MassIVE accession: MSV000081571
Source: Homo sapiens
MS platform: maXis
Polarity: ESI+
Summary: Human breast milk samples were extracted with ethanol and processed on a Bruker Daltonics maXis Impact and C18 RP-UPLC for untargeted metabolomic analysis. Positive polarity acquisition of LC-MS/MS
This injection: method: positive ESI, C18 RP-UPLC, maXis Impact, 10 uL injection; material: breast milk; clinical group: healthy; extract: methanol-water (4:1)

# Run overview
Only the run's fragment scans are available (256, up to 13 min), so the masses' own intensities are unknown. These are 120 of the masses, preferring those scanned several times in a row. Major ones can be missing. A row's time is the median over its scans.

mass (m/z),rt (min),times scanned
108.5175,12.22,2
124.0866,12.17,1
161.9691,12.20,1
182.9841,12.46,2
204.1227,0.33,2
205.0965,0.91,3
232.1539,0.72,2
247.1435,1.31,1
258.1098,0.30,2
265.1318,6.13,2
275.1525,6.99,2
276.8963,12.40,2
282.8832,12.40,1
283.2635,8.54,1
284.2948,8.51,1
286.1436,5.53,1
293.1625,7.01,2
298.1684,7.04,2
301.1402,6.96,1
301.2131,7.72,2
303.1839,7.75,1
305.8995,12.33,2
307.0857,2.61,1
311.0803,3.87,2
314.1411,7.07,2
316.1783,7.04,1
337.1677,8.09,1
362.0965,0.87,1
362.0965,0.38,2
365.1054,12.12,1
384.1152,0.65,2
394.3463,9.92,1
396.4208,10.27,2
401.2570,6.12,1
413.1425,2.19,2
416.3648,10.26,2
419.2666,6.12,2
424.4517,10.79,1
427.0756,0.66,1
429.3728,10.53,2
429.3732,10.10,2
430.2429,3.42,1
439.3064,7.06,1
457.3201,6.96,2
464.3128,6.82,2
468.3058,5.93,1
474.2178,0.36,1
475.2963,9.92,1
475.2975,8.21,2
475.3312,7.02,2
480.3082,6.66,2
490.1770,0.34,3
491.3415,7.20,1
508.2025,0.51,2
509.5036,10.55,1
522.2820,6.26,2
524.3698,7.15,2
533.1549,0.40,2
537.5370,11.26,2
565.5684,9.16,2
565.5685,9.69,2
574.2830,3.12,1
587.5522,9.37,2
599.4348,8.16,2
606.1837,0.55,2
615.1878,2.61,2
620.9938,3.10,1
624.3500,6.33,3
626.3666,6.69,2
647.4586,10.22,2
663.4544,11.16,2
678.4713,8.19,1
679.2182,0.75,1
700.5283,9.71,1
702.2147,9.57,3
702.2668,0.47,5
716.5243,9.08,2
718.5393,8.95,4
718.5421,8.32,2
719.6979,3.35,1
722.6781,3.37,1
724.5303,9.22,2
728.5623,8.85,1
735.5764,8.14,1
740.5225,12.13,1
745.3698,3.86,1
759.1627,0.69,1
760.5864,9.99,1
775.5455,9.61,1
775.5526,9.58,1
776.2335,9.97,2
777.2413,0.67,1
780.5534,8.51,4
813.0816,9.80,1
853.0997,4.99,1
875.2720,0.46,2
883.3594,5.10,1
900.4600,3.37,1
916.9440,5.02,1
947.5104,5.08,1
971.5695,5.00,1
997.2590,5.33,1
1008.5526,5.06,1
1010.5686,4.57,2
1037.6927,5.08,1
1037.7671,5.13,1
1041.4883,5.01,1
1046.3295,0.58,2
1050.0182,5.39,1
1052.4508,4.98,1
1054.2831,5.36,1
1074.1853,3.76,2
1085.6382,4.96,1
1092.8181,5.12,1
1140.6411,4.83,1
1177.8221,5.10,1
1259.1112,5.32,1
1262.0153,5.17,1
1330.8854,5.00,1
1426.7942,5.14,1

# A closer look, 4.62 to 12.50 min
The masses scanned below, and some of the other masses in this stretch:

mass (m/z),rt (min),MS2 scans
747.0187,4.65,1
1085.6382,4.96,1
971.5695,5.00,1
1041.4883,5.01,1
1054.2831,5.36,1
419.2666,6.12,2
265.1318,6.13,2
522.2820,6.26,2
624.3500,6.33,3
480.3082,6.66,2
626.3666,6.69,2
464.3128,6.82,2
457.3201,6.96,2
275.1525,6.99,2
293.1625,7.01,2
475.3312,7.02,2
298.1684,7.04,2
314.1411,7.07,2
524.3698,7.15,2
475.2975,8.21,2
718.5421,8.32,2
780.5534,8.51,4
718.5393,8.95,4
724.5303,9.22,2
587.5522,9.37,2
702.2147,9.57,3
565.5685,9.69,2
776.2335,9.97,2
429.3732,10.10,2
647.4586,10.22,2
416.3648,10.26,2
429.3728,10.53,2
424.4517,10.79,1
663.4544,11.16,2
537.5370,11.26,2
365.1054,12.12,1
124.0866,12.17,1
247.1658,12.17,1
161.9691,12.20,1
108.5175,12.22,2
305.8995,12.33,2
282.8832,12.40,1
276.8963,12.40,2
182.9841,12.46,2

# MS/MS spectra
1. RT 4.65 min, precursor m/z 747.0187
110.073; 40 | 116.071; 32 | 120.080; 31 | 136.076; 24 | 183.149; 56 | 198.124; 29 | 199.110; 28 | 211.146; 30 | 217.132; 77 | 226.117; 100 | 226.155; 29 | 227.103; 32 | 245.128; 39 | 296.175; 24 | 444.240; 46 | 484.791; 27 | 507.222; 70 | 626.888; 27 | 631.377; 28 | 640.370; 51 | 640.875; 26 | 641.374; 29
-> Small ions: 136.076 C8H10NO+, 116.071 C5H10NO2+. Formula: undetermined. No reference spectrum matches.

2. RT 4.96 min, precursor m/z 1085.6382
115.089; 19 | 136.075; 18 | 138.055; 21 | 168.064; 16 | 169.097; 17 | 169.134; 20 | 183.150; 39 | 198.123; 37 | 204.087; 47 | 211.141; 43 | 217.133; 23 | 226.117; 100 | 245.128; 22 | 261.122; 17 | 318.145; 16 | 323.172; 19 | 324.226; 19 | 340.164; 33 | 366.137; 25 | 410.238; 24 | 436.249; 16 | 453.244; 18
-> Small ions: 169.134 C9H17N2O+, 138.055 C7H8NO2+. Formula: undetermined. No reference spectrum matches.

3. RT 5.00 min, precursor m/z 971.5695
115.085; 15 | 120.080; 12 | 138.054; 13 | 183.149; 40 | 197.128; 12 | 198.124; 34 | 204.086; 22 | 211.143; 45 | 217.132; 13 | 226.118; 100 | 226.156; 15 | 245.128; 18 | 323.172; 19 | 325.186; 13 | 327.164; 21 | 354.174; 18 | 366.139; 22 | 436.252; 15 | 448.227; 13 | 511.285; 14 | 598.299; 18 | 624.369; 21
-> Small ions: 120.080 C8H10N+. Formula: undetermined. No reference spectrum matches.

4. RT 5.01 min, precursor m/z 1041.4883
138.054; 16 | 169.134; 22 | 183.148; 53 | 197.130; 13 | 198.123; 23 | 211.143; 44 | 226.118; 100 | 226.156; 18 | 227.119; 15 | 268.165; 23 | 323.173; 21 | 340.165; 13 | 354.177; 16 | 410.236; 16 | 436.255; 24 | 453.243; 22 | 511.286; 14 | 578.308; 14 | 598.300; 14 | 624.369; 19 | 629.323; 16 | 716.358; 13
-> Small ions: 169.134 C9H17N2O+. Formula: undetermined. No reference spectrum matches.

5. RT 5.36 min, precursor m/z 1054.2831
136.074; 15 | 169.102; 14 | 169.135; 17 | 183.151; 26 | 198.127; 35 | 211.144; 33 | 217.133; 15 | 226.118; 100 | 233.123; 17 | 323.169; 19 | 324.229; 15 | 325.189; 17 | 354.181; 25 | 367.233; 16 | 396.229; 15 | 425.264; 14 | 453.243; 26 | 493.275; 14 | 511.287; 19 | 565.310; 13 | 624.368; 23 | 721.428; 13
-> Small ions: 169.102 C13H13+. Formula: undetermined. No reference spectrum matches.

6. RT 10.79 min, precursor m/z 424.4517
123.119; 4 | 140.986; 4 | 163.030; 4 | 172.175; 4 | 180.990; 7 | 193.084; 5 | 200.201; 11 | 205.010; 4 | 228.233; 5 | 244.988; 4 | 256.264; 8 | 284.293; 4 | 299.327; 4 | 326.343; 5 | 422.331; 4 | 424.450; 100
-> Composition C28H58NO+; not identified further. This scan alone may not settle the call.

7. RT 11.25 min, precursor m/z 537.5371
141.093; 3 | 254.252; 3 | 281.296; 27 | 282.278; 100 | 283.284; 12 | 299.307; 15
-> Tentatively N-[2-(hexadecanoylamino)ethyl]hexadecanamide, CCCCCCCCCCCCCCCC(=O)NCCNC(=O)CCCCCCCCCCCCCCC or a related isomer (C34H68N2O2, [M+H]+). This scan alone may not settle the call.
Peaks: 281.296 C18H37N2+; 282.278 C18H36NO+; 299.307 C18H39N2O+

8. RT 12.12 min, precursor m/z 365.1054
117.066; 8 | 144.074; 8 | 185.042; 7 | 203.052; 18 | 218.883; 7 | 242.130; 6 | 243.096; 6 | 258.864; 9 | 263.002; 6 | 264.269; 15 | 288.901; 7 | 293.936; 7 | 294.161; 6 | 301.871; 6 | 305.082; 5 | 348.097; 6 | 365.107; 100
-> Ion formula probably C12H22NaO11+. This scan alone may not settle the call.

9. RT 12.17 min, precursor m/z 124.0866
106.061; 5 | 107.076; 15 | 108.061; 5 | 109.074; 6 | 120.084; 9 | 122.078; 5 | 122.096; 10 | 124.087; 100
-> Composition C6H10N3+; not identified further. This scan alone may not settle the call.

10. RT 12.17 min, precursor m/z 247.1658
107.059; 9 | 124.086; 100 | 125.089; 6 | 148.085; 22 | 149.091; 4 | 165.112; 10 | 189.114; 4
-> Composition C12H19N6+; not identified further. This scan alone may not settle the call.
Peaks: 124.086 C6H10N3+; 189.114 C10H13N4+

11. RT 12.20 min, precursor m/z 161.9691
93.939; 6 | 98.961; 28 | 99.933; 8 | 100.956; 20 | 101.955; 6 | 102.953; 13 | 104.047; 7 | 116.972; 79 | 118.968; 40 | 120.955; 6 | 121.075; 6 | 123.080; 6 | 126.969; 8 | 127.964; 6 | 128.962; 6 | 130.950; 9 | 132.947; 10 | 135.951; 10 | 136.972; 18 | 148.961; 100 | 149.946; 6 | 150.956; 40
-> Reads as inorganic or metal-containing ion.

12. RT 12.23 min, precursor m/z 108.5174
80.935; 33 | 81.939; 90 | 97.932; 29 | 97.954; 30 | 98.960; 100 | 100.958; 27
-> Reads as inorganic or metal-containing ion.

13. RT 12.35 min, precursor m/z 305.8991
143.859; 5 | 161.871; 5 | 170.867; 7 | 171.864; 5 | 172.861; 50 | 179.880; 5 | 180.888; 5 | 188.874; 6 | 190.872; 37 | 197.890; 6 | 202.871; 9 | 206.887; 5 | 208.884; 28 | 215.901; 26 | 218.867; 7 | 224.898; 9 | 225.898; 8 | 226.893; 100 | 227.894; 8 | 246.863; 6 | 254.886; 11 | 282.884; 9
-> Reads as inorganic or metal-containing ion.

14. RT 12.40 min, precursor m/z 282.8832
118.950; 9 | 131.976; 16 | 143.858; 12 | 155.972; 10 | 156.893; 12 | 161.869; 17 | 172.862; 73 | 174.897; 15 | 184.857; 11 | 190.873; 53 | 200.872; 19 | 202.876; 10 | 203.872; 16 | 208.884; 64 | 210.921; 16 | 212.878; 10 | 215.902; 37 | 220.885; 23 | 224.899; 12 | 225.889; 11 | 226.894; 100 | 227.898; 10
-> Reads as inorganic or metal-containing ion.

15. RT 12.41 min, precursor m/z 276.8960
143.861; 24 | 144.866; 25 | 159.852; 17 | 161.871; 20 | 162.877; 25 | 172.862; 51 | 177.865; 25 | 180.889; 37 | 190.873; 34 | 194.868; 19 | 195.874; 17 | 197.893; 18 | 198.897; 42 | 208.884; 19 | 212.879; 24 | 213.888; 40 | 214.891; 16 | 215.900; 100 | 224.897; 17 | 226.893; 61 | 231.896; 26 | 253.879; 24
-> Reads as inorganic or metal-containing ion.

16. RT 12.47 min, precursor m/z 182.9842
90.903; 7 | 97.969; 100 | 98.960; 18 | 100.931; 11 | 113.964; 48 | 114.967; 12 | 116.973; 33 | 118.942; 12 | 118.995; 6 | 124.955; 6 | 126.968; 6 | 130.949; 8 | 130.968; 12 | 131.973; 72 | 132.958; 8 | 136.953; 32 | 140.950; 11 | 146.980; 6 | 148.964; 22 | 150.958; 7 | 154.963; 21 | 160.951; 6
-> Reads as inorganic or metal-containing ion.

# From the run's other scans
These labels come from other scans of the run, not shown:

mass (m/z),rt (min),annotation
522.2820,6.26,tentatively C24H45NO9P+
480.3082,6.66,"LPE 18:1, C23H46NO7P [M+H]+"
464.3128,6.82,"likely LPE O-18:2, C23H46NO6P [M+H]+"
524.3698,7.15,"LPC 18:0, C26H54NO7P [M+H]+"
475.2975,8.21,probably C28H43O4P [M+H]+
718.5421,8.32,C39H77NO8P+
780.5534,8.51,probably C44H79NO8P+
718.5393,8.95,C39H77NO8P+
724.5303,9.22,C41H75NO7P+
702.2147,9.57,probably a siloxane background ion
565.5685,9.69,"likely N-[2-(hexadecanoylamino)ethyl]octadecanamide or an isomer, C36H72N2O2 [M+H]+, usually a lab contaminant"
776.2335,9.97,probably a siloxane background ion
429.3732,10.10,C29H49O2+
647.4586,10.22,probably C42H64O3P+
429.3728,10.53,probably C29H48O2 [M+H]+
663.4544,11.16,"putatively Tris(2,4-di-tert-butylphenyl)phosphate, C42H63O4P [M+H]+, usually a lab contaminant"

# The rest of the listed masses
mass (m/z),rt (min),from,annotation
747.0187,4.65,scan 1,unknown
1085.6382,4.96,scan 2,unknown
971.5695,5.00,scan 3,unknown
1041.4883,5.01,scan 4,unknown
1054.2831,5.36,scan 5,unknown
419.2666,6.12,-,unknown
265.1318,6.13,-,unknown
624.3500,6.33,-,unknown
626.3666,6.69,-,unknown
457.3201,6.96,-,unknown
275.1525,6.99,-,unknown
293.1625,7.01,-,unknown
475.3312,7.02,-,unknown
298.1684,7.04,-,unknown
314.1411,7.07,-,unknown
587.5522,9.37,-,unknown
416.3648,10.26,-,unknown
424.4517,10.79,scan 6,probably C28H58NO+
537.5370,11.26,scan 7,"tentatively N-[2-(hexadecanoylamino)ethyl]hexadecanamide or an isomer, C34H68N2O2 [M+H]+, usually a lab contaminant"
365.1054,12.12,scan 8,tentatively C12H22NaO11+
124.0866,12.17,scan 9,probably C6H10N3+
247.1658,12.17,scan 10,probably C12H19N6+
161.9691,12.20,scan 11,probably an inorganic or metal-containing ion
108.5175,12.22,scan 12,probably an inorganic or metal-containing ion
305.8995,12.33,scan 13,probably an inorganic or metal-containing ion
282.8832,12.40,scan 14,probably an inorganic or metal-containing ion
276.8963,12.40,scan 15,probably an inorganic or metal-containing ion
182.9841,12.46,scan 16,probably an inorganic or metal-containing ion